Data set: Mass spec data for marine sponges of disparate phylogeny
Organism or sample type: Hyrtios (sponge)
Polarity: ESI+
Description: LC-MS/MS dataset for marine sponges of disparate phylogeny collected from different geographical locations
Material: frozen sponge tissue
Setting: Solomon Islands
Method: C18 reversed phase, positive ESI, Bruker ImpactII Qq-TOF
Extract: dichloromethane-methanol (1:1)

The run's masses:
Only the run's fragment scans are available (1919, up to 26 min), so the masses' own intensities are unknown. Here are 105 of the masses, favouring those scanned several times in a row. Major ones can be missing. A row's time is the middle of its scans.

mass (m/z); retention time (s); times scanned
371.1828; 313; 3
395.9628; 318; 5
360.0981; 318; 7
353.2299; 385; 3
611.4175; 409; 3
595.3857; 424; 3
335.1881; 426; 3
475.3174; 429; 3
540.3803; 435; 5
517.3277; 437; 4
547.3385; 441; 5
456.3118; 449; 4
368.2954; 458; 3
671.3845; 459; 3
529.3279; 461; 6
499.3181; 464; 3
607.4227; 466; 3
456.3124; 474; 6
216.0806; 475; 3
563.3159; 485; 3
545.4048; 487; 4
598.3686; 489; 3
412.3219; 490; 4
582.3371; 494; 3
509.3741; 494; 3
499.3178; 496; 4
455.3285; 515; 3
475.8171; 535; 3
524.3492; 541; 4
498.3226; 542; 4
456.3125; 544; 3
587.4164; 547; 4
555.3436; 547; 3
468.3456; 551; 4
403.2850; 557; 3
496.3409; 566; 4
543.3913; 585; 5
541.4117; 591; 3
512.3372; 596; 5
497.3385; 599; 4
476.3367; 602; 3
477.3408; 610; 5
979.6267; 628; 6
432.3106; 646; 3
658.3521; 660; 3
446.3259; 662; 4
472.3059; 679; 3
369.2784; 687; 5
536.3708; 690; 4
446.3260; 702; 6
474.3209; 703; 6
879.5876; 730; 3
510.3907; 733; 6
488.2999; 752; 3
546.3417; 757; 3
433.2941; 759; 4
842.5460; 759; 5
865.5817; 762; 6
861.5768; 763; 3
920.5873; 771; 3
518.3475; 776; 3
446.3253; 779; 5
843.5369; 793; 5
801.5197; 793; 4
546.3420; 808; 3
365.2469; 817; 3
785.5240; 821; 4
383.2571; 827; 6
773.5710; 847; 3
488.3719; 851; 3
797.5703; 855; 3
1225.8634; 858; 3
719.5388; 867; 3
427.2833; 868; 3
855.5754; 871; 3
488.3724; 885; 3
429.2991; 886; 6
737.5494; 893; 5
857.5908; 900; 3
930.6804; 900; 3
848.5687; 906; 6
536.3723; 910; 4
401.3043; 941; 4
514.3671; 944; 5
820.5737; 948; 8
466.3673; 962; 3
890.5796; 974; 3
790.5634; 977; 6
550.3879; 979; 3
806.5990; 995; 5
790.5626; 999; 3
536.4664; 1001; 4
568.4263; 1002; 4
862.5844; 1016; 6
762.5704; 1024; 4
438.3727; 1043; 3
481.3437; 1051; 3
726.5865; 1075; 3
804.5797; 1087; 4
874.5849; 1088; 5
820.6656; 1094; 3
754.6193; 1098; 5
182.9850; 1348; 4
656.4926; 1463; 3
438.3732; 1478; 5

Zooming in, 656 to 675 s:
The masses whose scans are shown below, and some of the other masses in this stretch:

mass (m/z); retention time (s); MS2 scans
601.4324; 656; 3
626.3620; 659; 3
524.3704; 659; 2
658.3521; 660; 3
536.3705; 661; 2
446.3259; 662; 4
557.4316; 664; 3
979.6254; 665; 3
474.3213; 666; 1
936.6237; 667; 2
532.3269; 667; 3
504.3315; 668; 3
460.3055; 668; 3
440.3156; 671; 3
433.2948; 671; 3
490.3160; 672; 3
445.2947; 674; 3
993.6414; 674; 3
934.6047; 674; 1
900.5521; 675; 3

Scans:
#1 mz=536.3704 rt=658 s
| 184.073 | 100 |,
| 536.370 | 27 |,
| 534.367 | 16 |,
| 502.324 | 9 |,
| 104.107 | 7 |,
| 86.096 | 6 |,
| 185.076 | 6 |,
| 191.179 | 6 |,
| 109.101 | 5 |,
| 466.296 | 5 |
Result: LPC 19:1, C27H54NO7P, [M+H]+; lysophosphatidylcholine by its class-specific fragments. Double-bond position and branching are not determined.
Assigned peaks: 86.096 C5H12N+; 104.107 C5H14NO+; 109.101 C8H13+; 184.073 C5H15NO4P+

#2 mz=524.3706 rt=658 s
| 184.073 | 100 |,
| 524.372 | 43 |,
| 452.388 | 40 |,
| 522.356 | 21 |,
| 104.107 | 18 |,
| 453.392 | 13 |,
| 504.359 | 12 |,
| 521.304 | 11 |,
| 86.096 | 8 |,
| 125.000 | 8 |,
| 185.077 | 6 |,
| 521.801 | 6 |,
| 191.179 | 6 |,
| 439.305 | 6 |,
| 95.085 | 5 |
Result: [M+H]+ of LPC 18:0, C26H54NO7P (rule-based lipid annotation). Branching and the place of the chain on the backbone are not determined.
Assigned peaks: 86.096 C5H12N+; 95.085 C7H11+; 104.107 C5H14NO+; 125.000 C2H6O4P+; 184.073 C5H15NO4P+; 524.372 C26H55NO7P+ (precursor)

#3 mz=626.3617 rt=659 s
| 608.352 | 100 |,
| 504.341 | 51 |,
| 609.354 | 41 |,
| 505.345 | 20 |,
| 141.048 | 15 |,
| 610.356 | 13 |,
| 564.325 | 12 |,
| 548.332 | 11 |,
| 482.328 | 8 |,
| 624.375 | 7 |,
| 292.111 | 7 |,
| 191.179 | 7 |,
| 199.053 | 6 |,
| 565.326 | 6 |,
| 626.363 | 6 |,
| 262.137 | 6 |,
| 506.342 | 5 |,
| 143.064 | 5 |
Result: Tentative composition C35H52N3O5S+.
Assigned peaks: 141.048 C6H9N2S+; 143.064 C6H11N2S+; 262.137 C14H20N3S+; 548.332 C33H46N3O2S+ loss of C2H6O3; 564.325 C33H46N3O3S+ loss of C2H6O2; 608.352 C35H50N3O4S+ loss of H2O; 626.363 C35H52N3O5S+ (precursor)

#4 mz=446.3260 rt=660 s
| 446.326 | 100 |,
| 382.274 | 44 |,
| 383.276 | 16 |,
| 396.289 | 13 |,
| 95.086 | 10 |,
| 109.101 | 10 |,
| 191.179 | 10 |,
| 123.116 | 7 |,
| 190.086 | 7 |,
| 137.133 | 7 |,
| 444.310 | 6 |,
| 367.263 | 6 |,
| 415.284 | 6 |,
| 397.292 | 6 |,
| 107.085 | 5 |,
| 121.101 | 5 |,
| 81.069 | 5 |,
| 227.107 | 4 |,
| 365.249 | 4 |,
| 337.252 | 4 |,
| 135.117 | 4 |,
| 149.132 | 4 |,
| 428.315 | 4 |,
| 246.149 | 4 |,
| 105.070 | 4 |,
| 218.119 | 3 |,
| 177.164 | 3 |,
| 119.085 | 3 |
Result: The ion is C27H44NO4+. Likely class: Steroids and steroid derivatives.
Assigned peaks: 81.069 C6H9+; 95.086 C7H11+; 105.070 C8H9+; 107.085 C8H11+; 109.101 C8H13+; 119.085 C9H11+; 121.101 C9H13+; 123.116 C9H15+; 135.117 C10H15+; 137.133 C10H17+; 149.132 C11H17+; 177.164 C13H21+; 190.086 C11H12NO2+; 227.107 C15H15O2+; 246.149 C15H20NO2+; 337.252 C24H33O+; 367.263 C25H35O2+; 382.274 C25H36NO2+; 396.289 C26H38NO2+; 415.284 C26H39O4+ loss of CH5N; 428.315 C27H42NO3+ loss of H2O; 446.326 C27H44NO4+ (precursor)

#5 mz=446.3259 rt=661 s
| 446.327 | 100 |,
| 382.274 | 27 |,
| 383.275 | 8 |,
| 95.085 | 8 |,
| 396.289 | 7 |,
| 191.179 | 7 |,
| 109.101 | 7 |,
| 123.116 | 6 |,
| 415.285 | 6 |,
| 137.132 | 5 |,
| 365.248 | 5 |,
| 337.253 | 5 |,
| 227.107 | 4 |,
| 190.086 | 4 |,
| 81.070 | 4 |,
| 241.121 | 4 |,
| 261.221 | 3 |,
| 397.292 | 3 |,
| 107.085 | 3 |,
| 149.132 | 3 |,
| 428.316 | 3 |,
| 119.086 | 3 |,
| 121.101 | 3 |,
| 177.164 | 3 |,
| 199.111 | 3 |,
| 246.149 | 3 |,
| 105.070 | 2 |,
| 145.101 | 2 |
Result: The ion is C27H44NO4+.
Assigned peaks: 81.070 C6H9+; 95.085 C7H11+; 105.070 C8H9+; 107.085 C8H11+; 109.101 C8H13+; 119.086 C9H11+; 121.101 C9H13+; 123.116 C9H15+; 137.132 C10H17+; 145.101 C11H13+; 149.132 C11H17+; 177.164 C13H21+; 190.086 C11H12NO2+; 199.111 C14H15O+; 227.107 C15H15O2+; 241.121 C16H17O2+; 246.149 C15H20NO2+; 261.221 C18H29O+; 337.253 C24H33O+; 365.248 C25H33O2+; 382.274 C25H36NO2+; 396.289 C26H38NO2+; 415.285 C26H39O4+ loss of CH5N; 428.316 C27H42NO3+ loss of H2O; 446.327 C27H44NO4+ (precursor)

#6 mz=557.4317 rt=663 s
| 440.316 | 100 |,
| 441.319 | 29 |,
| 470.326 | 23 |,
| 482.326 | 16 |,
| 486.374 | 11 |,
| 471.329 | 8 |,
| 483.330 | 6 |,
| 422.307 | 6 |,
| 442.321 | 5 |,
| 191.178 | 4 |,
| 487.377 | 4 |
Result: The ion is C34H57N2O4+.
Assigned peaks: 440.316 C28H42NO3+; 470.326 C29H44NO4+ loss of C5H13N; 486.374 C34H48NO+

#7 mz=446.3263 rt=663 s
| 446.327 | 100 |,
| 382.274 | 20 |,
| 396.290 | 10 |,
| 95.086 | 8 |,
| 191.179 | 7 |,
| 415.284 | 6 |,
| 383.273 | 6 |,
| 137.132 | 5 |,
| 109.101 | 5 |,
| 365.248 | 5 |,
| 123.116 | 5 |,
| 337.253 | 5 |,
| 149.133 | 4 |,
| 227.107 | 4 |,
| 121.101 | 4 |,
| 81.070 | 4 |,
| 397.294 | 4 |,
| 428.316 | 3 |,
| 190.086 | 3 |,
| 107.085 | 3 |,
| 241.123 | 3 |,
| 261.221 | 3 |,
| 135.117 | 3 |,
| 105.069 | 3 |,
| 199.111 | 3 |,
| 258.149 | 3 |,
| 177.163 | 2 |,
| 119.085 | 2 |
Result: The ion is C27H44NO4+.
Assigned peaks: 81.070 C6H9+; 95.086 C7H11+; 105.069 C8H9+; 107.085 C8H11+; 109.101 C8H13+; 119.085 C9H11+; 121.101 C9H13+; 123.116 C9H15+; 135.117 C10H15+; 137.132 C10H17+; 149.133 C11H17+; 177.163 C13H21+; 190.086 C11H12NO2+; 199.111 C14H15O+; 227.107 C15H15O2+; 241.123 C16H17O2+; 258.149 C16H20NO2+; 261.221 C18H29O+; 337.253 C24H33O+; 365.248 C25H33O2+; 382.274 C25H36NO2+; 396.290 C26H38NO2+; 415.284 C26H39O4+ loss of CH5N; 428.316 C27H42NO3+ loss of H2O; 446.327 C27H44NO4+ (precursor)

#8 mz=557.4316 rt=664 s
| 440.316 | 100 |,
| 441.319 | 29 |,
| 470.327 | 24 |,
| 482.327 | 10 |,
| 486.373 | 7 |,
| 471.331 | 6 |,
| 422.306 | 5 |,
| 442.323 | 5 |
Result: The ion is C34H57N2O4+.
Assigned peaks: 440.316 C28H42NO3+; 470.327 C29H44NO4+ loss of C5H13N; 486.373 C34H48NO+

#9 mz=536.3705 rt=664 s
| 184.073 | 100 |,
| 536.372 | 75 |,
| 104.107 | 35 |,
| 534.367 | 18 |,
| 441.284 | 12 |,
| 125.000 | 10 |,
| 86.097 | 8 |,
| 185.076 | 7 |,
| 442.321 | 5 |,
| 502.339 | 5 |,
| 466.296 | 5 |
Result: Lipid: LPC 19:1 (C27H54NO7P, [M+H]+).
Assigned peaks: 86.097 C5H12N+; 104.107 C5H14NO+; 125.000 C2H6O4P+; 184.073 C5H15NO4P+

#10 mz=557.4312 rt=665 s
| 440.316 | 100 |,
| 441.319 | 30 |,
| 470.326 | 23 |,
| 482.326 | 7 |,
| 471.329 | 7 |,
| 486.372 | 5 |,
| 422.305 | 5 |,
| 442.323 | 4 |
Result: The ion is C34H57N2O4+.
Assigned peaks: 440.316 C28H42NO3+; 470.326 C29H44NO4+ loss of C5H13N; 486.372 C34H48NO+

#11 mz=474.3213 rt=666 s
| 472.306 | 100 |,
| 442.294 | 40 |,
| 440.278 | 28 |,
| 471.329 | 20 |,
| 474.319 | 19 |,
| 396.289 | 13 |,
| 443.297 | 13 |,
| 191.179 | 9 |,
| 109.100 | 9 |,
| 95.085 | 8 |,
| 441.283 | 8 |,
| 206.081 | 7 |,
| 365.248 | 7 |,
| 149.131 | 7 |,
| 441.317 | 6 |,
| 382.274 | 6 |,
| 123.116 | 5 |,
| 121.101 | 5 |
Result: The ion is C28H44NO5+. This ion alone may not settle the call.

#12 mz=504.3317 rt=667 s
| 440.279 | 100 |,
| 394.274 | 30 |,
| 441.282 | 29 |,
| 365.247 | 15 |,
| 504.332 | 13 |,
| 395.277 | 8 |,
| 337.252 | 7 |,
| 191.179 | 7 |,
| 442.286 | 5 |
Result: Ion C29H46NO6+, likely [M+H]+ of C29H45NO6; structure open.
Assigned peaks: 337.252 C24H33O+; 394.274 C26H36NO2+; 440.279 C27H38NO4+; 504.332 C29H46NO6+ (precursor)

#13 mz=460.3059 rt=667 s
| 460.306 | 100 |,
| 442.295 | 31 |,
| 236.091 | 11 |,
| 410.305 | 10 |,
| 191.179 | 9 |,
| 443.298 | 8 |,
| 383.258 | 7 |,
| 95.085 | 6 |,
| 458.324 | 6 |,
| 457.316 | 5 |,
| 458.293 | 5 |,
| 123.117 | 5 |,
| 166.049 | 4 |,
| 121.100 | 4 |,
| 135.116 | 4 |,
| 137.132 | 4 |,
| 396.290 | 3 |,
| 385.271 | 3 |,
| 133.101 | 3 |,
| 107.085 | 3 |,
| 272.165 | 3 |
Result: Tentative composition C27H42NO5+.
Assigned peaks: 95.085 C7H11+; 107.085 C8H11+; 121.100 C9H13+; 123.117 C9H15+; 133.101 C10H13+; 135.116 C10H15+; 137.132 C10H17+; 166.049 C8H8NO3+; 236.091 C12H14NO4+; 272.165 C17H22NO2+; 383.258 C25H35O3+ loss of C2H7NO2; 385.271 C25H37O3+ loss of C2H5NO2; 396.290 C26H38NO2+ loss of CH2O2 + H2O; 442.295 C27H40NO4+ loss of H2O; 460.306 C27H42NO5+ (precursor)

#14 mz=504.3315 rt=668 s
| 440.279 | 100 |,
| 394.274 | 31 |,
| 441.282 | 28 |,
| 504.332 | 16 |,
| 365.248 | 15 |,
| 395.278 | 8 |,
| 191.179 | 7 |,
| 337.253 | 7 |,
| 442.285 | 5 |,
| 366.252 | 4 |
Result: Ion C29H46NO6+, likely [M+H]+ of C29H45NO6; structure open.
Assigned peaks: 337.253 C24H33O+; 394.274 C26H36NO2+; 440.279 C27H38NO4+; 504.332 C29H46NO6+ (precursor)

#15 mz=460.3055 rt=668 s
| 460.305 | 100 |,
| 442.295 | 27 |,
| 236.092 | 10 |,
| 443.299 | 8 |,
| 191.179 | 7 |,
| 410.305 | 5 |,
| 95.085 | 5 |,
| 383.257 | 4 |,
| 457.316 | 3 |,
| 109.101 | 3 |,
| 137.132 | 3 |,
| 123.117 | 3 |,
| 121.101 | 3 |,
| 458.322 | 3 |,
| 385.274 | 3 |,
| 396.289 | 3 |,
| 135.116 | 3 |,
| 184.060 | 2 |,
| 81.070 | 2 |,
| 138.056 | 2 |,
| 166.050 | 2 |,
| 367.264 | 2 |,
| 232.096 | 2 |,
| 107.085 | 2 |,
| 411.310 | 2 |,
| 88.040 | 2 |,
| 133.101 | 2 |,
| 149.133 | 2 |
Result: Tentative composition C27H42NO5+.
Assigned peaks: 81.070 C6H9+; 88.040 C3H6NO2+; 95.085 C7H11+; 107.085 C8H11+; 109.101 C8H13+; 121.101 C9H13+; 123.117 C9H15+; 133.101 C10H13+; 135.116 C10H15+; 137.132 C10H17+; 138.056 C7H8NO2+; 149.133 C11H17+; 166.050 C8H8NO3+; 184.060 C8H10NO4+; 232.096 C13H14NO3+; 236.092 C12H14NO4+; 367.264 C25H35O2+ loss of C2H7NO3; 383.257 C25H35O3+ loss of C2H7NO2; 385.274 C25H37O3+ loss of C2H5NO2; 396.289 C26H38NO2+ loss of CH2O2 + H2O; 442.295 C27H40NO4+ loss of H2O; 460.305 C27H42NO5+ (precursor)

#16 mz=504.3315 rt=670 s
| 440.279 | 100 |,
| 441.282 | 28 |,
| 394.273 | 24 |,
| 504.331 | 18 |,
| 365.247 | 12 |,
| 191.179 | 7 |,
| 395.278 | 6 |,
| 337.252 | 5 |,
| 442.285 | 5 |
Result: Ion C29H46NO6+, likely [M+H]+ of C29H45NO6; structure open.
Assigned peaks: 337.252 C24H33O+; 394.273 C26H36NO2+; 440.279 C27H38NO4+; 504.331 C29H46NO6+ (precursor)

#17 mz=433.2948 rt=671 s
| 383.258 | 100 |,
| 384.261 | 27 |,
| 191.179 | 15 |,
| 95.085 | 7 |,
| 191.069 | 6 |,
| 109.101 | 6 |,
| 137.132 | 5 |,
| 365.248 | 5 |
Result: The ion is C26H41O5+.
Assigned peaks: 95.085 C7H11+; 109.101 C8H13+; 137.132 C10H17+; 191.069 C11H11O3+; 365.248 C25H33O2+; 383.258 C25H35O3+

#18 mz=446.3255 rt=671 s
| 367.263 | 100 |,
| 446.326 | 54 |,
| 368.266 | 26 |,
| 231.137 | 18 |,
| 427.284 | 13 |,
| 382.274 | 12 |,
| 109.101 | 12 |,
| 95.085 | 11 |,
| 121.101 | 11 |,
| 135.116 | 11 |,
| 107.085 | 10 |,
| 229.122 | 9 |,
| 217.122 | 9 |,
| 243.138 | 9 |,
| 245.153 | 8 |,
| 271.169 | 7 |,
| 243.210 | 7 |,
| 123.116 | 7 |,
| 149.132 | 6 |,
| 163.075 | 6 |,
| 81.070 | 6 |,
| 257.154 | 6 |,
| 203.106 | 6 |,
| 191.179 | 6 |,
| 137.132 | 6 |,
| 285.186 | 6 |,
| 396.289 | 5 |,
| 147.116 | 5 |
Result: Tentative composition C27H44NO4+.
Candidates for C27H40O4 [M+NH4]+, with the chance of each: 47% CC(=O)OC1CC2C3(C)CCCC(C)(C)C3CCC2(C)C2CC=C(C=O)C(C=O)C12C; 7% CC(=O)OC1CC2C3(C)CCCC(C)(C)C3CCC2(C)C2CC=C3C(=O)OCC3C12C; 3% CC(=O)OC1CC2C3(C)CCCC(C)(C)C3CCC2(C)C2CCC3=C(COC3=O)C12C; 43% other
Assigned peaks: 81.070 C6H9+; 95.085 C7H11+; 107.085 C8H11+; 109.101 C8H13+; 121.101 C9H13+; 123.116 C9H15+; 135.116 C10H15+; 137.132 C10H17+; 147.116 C11H15+; 149.132 C11H17+; 163.075 C10H11O2+; 203.106 C13H15O2+; 217.122 C14H17O2+; 229.122 C15H17O2+; 231.137 C15H19O2+; 243.138 C16H19O2+; 243.210 C18H27+; 245.153 C16H21O2+; 257.154 C17H21O2+; 271.169 C18H23O2+; 367.263 C25H35O2+; 382.274 C25H36NO2+; 396.289 C26H38NO2+; 446.326 C27H44NO4+ (precursor)

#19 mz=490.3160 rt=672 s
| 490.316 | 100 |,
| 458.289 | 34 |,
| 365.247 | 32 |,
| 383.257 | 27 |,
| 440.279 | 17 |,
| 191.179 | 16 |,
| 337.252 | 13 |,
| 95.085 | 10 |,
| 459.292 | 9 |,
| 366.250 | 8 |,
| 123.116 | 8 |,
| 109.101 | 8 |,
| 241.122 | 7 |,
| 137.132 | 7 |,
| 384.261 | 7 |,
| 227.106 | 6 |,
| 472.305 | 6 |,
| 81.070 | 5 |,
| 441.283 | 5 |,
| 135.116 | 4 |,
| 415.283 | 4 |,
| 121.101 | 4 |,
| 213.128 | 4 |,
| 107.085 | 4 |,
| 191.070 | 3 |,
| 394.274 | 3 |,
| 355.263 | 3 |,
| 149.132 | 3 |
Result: The ion is C28H44NO6+.
Assigned peaks: 81.070 C6H9+; 95.085 C7H11+; 107.085 C8H11+; 109.101 C8H13+; 121.101 C9H13+; 123.116 C9H15+; 135.116 C10H15+; 137.132 C10H17+; 149.132 C11H17+; 191.070 C11H11O3+; 213.128 C15H17O+; 227.106 C15H15O2+; 241.122 C16H17O2+; 337.252 C24H33O+; 355.263 C24H35O2+; 365.247 C25H33O2+; 383.257 C25H35O3+; 394.274 C26H36NO2+; 415.283 C26H39O4+ loss of C2H5NO2; 440.279 C27H38NO4+; 458.289 C27H40NO5+ loss of CH4O; 472.305 C28H42NO5+ loss of H2O; 490.316 C28H44NO6+ (precursor)

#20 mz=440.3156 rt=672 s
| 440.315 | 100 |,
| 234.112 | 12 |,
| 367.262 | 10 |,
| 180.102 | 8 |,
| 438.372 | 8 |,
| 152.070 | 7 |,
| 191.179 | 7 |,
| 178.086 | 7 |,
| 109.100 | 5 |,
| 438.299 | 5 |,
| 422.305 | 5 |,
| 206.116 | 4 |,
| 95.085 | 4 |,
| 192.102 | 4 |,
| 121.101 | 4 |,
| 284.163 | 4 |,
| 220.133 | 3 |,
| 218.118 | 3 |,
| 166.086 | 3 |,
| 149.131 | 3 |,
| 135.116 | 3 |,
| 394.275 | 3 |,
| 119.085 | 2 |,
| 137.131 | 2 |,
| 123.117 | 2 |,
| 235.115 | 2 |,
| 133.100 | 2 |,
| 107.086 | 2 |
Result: The ion is C28H42NO3+.
Assigned peaks: 95.085 C7H11+; 107.086 C8H11+; 109.100 C8H13+; 119.085 C9H11+; 121.101 C9H13+; 123.117 C9H15+; 133.100 C10H13+; 135.116 C10H15+; 137.131 C10H17+; 152.070 C8H10NO2+; 166.086 C9H12NO2+; 178.086 C10H12NO2+; 180.102 C10H14NO2+; 192.102 C11H14NO2+; 206.116 C12H16NO2+; 218.118 C13H16NO2+; 220.133 C13H18NO2+; 234.112 C13H16NO3+; 284.163 C18H22NO2+; 367.262 C25H35O2+ loss of C3H7NO; 394.275 C26H36NO2+ loss of C2H6O; 422.305 C28H40NO2+ loss of H2O; 440.315 C28H42NO3+ (precursor)

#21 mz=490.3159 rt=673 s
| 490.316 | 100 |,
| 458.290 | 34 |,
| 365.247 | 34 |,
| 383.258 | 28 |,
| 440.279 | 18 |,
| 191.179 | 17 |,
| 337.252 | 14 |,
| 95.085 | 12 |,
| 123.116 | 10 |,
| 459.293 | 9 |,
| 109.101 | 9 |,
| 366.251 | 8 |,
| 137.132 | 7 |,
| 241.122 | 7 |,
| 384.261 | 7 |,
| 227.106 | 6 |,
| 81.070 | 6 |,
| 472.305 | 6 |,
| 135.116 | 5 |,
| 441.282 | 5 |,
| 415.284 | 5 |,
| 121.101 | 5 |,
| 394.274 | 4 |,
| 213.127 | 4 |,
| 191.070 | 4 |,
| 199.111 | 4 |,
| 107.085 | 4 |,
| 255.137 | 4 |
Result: The ion is C28H44NO6+.
Assigned peaks: 81.070 C6H9+; 95.085 C7H11+; 107.085 C8H11+; 109.101 C8H13+; 121.101 C9H13+; 123.116 C9H15+; 135.116 C10H15+; 137.132 C10H17+; 191.070 C11H11O3+; 199.111 C14H15O+; 213.127 C15H17O+; 227.106 C15H15O2+; 241.122 C16H17O2+; 255.137 C17H19O2+; 337.252 C24H33O+; 365.247 C25H33O2+; 383.258 C25H35O3+; 394.274 C26H36NO2+; 415.284 C26H39O4+ loss of C2H5NO2; 440.279 C27H38NO4+; 458.290 C27H40NO5+ loss of CH4O; 472.305 C28H42NO5+ loss of H2O; 490.316 C28H44NO6+ (precursor)

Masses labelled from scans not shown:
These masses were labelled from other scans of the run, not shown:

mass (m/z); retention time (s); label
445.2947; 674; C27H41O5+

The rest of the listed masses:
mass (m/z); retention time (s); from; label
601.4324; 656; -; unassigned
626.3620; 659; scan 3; tentatively C35H52N3O5S+
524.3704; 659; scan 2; LPC 18:0, C26H54NO7P [M+H]+
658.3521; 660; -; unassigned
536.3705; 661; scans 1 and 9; LPC 19:1, C27H54NO7P [M+H]+
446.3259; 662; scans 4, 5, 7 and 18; C27H44NO4+
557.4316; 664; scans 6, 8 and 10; C34H57N2O4+
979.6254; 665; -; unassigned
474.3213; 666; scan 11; probably C28H44NO5+
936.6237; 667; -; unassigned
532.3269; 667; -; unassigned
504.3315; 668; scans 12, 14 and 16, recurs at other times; probably C29H45NO6 [M+H]+ (perhaps background, or a peak's tail)
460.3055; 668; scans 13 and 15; tentatively C27H42NO5+
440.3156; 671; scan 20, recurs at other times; C28H42NO3+ (perhaps background, or a peak's tail)
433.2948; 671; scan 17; C26H41O5+
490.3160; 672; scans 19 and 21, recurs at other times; C28H44NO6+ (perhaps background, or a peak's tail)
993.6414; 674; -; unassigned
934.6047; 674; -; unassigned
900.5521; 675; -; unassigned